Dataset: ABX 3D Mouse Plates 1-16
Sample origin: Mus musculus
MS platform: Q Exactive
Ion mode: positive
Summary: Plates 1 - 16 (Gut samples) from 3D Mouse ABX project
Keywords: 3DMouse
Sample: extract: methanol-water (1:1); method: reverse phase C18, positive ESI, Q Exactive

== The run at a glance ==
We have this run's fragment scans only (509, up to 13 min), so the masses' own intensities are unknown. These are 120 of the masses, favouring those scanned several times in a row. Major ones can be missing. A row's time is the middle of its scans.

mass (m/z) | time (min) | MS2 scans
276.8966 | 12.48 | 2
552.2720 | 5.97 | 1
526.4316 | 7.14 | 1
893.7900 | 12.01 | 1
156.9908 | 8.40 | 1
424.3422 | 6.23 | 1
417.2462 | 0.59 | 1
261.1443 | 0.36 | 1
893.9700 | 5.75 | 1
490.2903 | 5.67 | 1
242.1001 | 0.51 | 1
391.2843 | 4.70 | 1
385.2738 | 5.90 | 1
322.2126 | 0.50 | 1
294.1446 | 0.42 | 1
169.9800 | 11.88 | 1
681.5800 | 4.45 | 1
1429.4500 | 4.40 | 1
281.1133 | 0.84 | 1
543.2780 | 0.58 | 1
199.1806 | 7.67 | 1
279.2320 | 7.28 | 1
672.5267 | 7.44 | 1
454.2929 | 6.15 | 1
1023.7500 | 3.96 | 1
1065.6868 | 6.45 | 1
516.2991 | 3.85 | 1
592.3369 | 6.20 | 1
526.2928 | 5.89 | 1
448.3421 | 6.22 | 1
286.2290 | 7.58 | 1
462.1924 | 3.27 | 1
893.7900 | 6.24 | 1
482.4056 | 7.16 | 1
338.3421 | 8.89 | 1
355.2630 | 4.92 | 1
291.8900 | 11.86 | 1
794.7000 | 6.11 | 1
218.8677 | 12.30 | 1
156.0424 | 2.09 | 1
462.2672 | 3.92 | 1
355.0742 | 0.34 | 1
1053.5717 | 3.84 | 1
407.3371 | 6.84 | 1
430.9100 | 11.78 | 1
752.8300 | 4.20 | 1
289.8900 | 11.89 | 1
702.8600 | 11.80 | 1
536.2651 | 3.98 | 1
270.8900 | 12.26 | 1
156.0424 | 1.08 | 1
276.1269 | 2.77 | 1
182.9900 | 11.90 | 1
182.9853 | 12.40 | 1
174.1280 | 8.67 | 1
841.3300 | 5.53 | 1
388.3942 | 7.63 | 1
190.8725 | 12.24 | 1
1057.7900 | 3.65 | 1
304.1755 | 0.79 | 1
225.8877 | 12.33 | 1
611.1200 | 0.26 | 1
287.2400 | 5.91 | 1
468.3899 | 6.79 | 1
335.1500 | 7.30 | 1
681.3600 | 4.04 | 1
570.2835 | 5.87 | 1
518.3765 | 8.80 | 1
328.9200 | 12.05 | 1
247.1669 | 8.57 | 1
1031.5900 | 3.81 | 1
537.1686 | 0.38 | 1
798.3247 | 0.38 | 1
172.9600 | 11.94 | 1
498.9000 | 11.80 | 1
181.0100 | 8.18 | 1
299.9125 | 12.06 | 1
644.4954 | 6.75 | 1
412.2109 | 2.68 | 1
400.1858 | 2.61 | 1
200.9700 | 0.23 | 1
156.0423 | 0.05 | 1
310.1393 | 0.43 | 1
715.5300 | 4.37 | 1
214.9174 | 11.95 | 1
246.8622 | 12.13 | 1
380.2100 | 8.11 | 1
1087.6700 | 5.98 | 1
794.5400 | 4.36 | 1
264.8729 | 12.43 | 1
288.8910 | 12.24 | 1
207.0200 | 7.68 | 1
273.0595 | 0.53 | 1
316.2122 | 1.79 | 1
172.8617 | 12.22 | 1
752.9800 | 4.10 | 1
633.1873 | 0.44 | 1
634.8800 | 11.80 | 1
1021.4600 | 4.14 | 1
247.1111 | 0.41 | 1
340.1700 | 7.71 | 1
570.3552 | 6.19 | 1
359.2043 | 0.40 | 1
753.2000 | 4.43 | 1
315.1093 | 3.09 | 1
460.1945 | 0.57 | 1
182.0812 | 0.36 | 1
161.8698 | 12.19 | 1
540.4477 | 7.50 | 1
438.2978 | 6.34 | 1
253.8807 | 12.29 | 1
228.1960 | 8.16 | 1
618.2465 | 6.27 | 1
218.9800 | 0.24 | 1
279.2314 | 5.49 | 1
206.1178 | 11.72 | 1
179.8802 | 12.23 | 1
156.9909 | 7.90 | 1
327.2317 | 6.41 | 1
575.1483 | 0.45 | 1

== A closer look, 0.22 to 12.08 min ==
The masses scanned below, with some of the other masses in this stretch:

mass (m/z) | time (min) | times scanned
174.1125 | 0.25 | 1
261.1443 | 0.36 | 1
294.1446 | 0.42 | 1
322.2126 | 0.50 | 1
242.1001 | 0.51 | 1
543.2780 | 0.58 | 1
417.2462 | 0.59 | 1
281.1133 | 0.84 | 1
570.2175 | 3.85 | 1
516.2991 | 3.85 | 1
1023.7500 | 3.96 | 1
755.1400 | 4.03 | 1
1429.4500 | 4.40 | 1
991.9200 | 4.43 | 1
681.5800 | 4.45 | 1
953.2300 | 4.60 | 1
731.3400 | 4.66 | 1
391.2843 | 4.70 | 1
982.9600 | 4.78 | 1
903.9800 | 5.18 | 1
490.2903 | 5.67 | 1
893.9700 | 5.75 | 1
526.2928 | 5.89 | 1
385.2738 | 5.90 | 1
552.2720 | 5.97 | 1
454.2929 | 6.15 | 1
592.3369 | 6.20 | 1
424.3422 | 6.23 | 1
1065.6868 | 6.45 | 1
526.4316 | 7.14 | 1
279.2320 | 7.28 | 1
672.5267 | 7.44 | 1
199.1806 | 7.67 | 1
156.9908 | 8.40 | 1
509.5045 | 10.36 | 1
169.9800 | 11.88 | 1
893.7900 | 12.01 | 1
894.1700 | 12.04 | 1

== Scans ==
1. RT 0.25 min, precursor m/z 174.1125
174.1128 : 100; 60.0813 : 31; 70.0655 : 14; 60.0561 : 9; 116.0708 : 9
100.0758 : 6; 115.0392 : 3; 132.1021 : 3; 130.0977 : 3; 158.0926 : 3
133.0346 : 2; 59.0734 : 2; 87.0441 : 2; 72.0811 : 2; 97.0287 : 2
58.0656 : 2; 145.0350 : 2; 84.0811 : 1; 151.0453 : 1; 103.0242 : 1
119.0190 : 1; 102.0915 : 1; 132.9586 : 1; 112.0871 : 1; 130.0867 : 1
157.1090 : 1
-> Ion formula C8H16NO3+; adduct and structure open.
Structure candidates for C8H16NO3 [M]+, most likely first: CC(=O)CC(C(=O)O)[N+](C)(C)C (in silico): 0.08; CC(=O)C(=O)C(O)C[N+](C)(C)C (in silico): 0.08; not listed: 0.84
Peaks: 58.0656 C3H8N+; 60.0813 C3H10N+; 70.0655 C4H8N+; 72.0811 C4H10N+; 84.0811 C5H10N+ (loss of C3H6O3); 87.0441 C4H7O2+ (loss of C4H9NO); 97.0287 C5H5O2+; 100.0758 C5H10NO+ (loss of C3H6O2); 115.0392 C5H7O3+ (loss of C3H9N); 116.0708 C5H10NO2+ (loss of C3H6O); 132.1021 C6H14NO2+ (loss of C2H2O); 174.1128 C8H16NO3+ (precursor)

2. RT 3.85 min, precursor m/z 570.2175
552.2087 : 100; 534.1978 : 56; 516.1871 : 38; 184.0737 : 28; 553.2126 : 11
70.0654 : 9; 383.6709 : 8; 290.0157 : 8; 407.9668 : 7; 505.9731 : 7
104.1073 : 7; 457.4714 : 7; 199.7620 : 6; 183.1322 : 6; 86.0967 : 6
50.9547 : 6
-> Level 4: C26H36NO13+.
Peaks: 70.0654 C4H8N+; 86.0967 C5H12N+; 104.1073 C5H14NO+; 516.1871 C26H30NO10+ (loss of 3 H2O); 534.1978 C26H32NO11+ (loss of 2 H2O); 552.2087 C26H34NO12+ (loss of H2O)

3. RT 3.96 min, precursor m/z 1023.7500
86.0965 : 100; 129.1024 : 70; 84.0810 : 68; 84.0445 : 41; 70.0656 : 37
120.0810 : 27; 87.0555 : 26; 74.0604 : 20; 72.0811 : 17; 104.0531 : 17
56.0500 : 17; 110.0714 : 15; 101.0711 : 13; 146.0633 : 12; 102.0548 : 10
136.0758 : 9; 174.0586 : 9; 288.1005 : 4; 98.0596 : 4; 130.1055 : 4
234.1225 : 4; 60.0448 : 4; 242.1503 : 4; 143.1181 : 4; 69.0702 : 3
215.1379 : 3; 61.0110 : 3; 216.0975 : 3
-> By mass alone: 136.0758 C8H10NO+, 129.1024 C6H13N2O+, 120.0810 C8H10N+, 110.0714 C5H8N3+, 102.0548 C4H8NO2+, 101.0711 C4H9N2O+, 87.0555 C3H7N2O+, 86.0965 C5H12N+, 84.0810 C5H10N+, 84.0445 C4H6NO+, 74.0604 C3H8NO+, 72.0811 C4H10N+, 70.0656 C4H8N+, 56.0500 C3H6N+. Often a marker: 120.0810 (phenylalanine immonium), 86.0965 (leucine or isoleucine immonium), 84.0810 (lysine or pipecolate immonium); isomers are possible.

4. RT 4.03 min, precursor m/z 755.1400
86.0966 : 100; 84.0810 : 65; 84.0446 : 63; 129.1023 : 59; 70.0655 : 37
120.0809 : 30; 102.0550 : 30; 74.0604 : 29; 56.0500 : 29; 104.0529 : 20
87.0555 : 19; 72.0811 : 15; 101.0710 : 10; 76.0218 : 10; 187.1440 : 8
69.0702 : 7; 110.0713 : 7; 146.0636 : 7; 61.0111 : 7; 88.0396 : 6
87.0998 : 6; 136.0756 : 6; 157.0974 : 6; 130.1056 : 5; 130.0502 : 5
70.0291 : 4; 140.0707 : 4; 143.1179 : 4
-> Level 4: C22H34N4O23S | [M+H]+.
Peaks: 56.0500 C3H6N+; 61.0111 C2H5S+; 69.0702 C5H9+; 70.0291 C3H4NO+; 70.0655 C4H8N+; 72.0811 C4H10N+; 74.0604 C3H8NO+; 76.0218 C2H6NS+; 84.0446 C4H6NO+; 84.0810 C5H10N+; 86.0966 C5H12N+; 87.0555 C3H7N2O+; 88.0396 C3H6NO2+; 101.0710 C4H9N2O+; 102.0550 C4H8NO2+; 104.0529 C4H10NS+; 110.0713 C5H8N3+; 120.0809 C8H10N+; 129.1023 C6H13N2O+; 130.0502 C5H8NO3+; 136.0756 C8H10NO+; 140.0707 C7H10NO2+; 146.0636 C6H12NOS+; 157.0974 C7H13N2O2+; 187.1440 C9H19N2O2+

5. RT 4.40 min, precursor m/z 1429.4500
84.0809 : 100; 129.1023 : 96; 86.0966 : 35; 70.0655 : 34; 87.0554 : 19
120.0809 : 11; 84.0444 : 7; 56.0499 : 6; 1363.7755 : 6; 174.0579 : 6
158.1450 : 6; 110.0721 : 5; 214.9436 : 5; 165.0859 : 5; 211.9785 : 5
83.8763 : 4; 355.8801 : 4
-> By mass alone: 129.1023 C6H13N2O+, 120.0809 C8H10N+, 87.0554 C3H7N2O+, 86.0966 C5H12N+, 84.0809 C5H10N+, 84.0444 C4H6NO+, 70.0655 C4H8N+, 56.0499 C3H6N+. Often a marker: 86.0966 (leucine or isoleucine immonium), 84.0809 (lysine or pipecolate immonium), 70.0655 (proline immonium); isomers are possible.

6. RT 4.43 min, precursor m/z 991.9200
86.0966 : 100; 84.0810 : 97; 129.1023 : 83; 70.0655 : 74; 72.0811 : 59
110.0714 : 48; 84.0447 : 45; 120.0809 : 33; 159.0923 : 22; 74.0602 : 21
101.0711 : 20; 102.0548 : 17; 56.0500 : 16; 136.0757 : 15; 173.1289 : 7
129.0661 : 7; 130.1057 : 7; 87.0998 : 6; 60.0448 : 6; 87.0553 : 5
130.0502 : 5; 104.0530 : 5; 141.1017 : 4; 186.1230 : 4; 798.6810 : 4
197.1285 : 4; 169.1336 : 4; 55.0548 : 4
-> By mass alone: 173.1289 C8H17N2O2+, 159.0923 C10H11N2+, 136.0757 C8H10NO+, 129.1023 C6H13N2O+, 129.0661 C5H9N2O2+, 120.0809 C8H10N+, 110.0714 C5H8N3+, 102.0548 C4H8NO2+, 101.0711 C4H9N2O+, 87.0553 C3H7N2O+, 86.0966 C5H12N+, 84.0810 C5H10N+, 84.0447 C4H6NO+, 74.0602 C3H8NO+, 72.0811 C4H10N+, 70.0655 C4H8N+, 60.0448 C2H6NO+, 56.0500 C3H6N+. Often a marker: 159.0923 (tryptophan immonium), 120.0809 (phenylalanine immonium), 110.0714 (histidine immonium); isomers are possible.

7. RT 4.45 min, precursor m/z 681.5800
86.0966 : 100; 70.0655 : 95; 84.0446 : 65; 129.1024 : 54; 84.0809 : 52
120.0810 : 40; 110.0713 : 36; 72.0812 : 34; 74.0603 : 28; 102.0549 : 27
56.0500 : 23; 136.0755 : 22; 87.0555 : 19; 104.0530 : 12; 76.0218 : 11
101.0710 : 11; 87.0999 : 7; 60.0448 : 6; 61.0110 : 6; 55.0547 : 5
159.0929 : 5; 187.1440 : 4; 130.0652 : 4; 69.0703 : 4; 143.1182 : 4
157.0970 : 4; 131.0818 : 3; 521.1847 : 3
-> By mass alone: 136.0755 C8H10NO+, 129.1024 C6H13N2O+, 120.0810 C8H10N+, 110.0713 C5H8N3+, 102.0549 C4H8NO2+, 101.0710 C4H9N2O+, 87.0555 C3H7N2O+, 86.0966 C5H12N+, 84.0809 C5H10N+, 84.0446 C4H6NO+, 74.0603 C3H8NO+, 72.0812 C4H10N+, 70.0655 C4H8N+, 60.0448 C2H6NO+, 56.0500 C3H6N+, 55.0547 C4H7+. Often a marker: 136.0755 (tyrosine immonium), 120.0810 (phenylalanine immonium), 110.0713 (histidine immonium); isomers are possible.

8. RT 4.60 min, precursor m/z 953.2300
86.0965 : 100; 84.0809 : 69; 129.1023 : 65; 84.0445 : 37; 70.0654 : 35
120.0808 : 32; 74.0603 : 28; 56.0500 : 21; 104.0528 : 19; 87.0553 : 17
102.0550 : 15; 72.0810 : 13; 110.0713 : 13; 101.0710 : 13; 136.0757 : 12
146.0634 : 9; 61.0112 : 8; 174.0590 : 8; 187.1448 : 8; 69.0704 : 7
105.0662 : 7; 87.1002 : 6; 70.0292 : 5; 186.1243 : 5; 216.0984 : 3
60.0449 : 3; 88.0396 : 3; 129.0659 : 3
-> By mass alone: 136.0757 C8H10NO+, 129.1023 C6H13N2O+, 120.0808 C8H10N+, 110.0713 C5H8N3+, 105.0662 C3H9N2O2+, 102.0550 C4H8NO2+, 101.0710 C4H9N2O+, 87.0553 C3H7N2O+, 86.0965 C5H12N+, 84.0809 C5H10N+, 84.0445 C4H6NO+, 74.0603 C3H8NO+, 72.0810 C4H10N+, 70.0654 C4H8N+, 69.0704 C5H9+, 56.0500 C3H6N+. Often a marker: 120.0808 (phenylalanine immonium), 86.0965 (leucine or isoleucine immonium), 84.0809 (lysine or pipecolate immonium); isomers are possible.

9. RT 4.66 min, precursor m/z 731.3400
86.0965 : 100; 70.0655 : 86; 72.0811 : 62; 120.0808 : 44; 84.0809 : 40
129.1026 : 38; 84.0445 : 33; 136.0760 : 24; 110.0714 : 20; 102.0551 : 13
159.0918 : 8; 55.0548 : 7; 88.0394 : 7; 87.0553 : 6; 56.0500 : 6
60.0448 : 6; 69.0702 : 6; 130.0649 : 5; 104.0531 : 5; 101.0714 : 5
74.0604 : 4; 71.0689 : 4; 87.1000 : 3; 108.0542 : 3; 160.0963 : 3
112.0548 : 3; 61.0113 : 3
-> By mass alone: 159.0918 C10H11N2+, 136.0760 C8H10NO+, 130.0649 C9H8N+, 129.1026 C6H13N2O+, 120.0808 C8H10N+, 110.0714 C5H8N3+, 102.0551 C4H8NO2+, 88.0394 C3H6NO2+, 87.0553 C3H7N2O+, 86.0965 C5H12N+, 84.0809 C5H10N+, 84.0445 C4H6NO+, 72.0811 C4H10N+, 70.0655 C4H8N+, 69.0702 C5H9+, 60.0448 C2H6NO+, 56.0500 C3H6N+, 55.0548 C4H7+. Often a marker: 136.0760 (tyrosine immonium), 120.0808 (phenylalanine immonium), 110.0714 (histidine immonium); isomers are possible. Tentative formulas, best first: C38H47N6O9+, score 0.13.

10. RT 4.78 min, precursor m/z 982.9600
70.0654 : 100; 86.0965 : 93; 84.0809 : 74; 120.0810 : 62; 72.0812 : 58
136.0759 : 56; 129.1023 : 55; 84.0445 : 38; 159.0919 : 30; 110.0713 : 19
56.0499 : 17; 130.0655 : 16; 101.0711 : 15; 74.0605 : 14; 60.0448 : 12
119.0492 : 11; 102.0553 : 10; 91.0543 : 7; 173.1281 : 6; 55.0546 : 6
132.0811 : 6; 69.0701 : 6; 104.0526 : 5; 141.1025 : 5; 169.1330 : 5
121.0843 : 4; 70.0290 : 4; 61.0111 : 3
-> By mass alone: 159.0919 C10H11N2+, 136.0759 C8H10NO+, 132.0811 C9H10N+, 130.0655 C9H8N+, 129.1023 C6H13N2O+, 120.0810 C8H10N+, 110.0713 C5H8N3+, 102.0553 C4H8NO2+, 101.0711 C4H9N2O+, 91.0543 C7H7+, 86.0965 C5H12N+, 84.0809 C5H10N+, 84.0445 C4H6NO+, 74.0605 C3H8NO+, 72.0812 C4H10N+, 70.0654 C4H8N+, 69.0701 C5H9+, 60.0448 C2H6NO+, 56.0499 C3H6N+, 55.0546 C4H7+. Often a marker: 159.0919 (tryptophan immonium), 136.0759 (tyrosine immonium), 130.0655 (indole methylene); isomers are possible.

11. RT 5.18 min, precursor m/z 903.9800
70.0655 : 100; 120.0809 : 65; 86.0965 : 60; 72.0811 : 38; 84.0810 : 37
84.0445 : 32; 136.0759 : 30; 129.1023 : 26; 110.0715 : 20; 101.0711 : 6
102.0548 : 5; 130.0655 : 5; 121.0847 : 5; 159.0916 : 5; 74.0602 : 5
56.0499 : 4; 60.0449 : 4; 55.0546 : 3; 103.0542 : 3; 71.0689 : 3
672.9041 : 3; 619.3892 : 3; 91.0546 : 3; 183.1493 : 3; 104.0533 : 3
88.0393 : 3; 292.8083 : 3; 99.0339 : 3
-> By mass alone: 136.0759 C8H10NO+, 130.0655 C9H8N+, 129.1023 C6H13N2O+, 120.0809 C8H10N+, 110.0715 C5H8N3+, 102.0548 C4H8NO2+, 101.0711 C4H9N2O+, 86.0965 C5H12N+, 84.0810 C5H10N+, 84.0445 C4H6NO+, 72.0811 C4H10N+, 70.0655 C4H8N+. Often a marker: 136.0759 (tyrosine immonium), 120.0809 (phenylalanine immonium), 110.0715 (histidine immonium); isomers are possible.

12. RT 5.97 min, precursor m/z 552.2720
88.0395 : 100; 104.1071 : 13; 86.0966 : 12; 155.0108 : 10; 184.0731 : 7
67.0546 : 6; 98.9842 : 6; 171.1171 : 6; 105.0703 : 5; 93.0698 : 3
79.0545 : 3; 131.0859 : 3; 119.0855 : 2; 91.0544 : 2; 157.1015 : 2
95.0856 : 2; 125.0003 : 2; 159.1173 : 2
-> Ion formula C28H43NO8P+; adduct and structure open. Another ion of the same compound would help confirm this.
Peaks: 67.0546 C5H7+; 86.0966 C5H12N+; 88.0395 C3H6NO2+; 98.9842 H4O4P+; 104.1071 C5H14NO+; 105.0703 C8H9+; 155.0108 C3H8O5P+; 171.1171 C13H15+; 184.0731 C5H15NO4P+

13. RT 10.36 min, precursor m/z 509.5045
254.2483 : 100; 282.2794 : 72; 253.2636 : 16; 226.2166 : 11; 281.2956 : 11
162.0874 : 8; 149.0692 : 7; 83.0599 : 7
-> Ion C32H65N2O2+, likely [M+H]+ of C32H64N2O2; structure open. Likely class: Fatty Acyls.
Structure candidates for C32H64N2O2 [M+H]+, most likely first: N-[2-(tetradecanoylamino)ethyl]hexadecanamide, CCCCCCCCCCCCCCCC(=O)NCCNC(=O)CCCCCCCCCCCCC: 0.50; not listed: 0.50
Peaks: 83.0599 C4H7N2+; 226.2166 C14H28NO+; 253.2636 C16H33N2+; 254.2483 C16H32NO+; 281.2956 C18H37N2+; 282.2794 C18H36NO+

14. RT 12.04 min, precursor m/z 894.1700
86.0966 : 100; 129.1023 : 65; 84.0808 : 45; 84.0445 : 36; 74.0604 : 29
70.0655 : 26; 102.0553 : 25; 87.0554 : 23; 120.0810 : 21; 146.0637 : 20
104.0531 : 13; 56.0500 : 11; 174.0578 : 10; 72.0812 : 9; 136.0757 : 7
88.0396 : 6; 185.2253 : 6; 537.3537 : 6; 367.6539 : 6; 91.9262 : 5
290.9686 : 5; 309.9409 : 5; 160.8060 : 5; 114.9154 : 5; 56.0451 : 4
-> By mass alone: 136.0757 C8H10NO+, 129.1023 C6H13N2O+, 120.0810 C8H10N+, 102.0553 C4H8NO2+, 88.0396 C3H6NO2+, 87.0554 C3H7N2O+, 86.0966 C5H12N+, 84.0808 C5H10N+, 84.0445 C4H6NO+, 74.0604 C3H8NO+, 72.0812 C4H10N+, 70.0655 C4H8N+, 56.0500 C3H6N+. Often a marker: 120.0810 (phenylalanine immonium), 86.0966 (leucine or isoleucine immonium), 84.0808 (lysine or pipecolate immonium); isomers are possible.

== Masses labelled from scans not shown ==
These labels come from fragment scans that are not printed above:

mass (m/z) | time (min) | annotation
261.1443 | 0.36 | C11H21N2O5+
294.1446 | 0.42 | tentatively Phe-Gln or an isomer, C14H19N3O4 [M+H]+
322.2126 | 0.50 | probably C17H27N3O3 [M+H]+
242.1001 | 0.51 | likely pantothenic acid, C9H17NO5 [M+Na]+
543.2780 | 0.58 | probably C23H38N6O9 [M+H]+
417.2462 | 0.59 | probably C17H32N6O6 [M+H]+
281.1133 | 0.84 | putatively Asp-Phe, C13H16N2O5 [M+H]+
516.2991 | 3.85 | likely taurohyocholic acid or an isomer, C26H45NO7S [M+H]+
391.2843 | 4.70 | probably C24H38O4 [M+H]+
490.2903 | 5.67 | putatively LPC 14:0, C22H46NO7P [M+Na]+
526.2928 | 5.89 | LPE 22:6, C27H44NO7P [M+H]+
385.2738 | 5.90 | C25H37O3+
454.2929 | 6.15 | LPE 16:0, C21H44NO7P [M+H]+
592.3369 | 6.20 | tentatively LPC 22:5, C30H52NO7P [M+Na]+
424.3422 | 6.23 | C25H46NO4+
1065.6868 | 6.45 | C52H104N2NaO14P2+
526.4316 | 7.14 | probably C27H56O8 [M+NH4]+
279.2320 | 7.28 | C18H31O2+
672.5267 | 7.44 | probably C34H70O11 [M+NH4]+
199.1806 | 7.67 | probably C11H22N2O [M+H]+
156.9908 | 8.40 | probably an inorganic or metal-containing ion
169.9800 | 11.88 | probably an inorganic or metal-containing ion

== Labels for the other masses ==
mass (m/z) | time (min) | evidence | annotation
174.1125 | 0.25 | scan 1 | C8H16NO3+
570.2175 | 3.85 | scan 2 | C26H36NO13+
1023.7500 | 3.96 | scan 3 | unknown
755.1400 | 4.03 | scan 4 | probably C22H34N4O23S [M+H]+
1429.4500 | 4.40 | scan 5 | unknown
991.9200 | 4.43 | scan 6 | unknown
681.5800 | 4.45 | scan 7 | unknown
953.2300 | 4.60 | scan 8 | unknown
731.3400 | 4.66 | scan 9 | unknown
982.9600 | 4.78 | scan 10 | unknown
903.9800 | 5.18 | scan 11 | unknown
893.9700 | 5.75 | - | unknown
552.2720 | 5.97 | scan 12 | probably C28H43NO8P+
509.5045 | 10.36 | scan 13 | probably C32H64N2O2 [M+H]+
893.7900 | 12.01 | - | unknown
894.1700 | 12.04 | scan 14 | unknown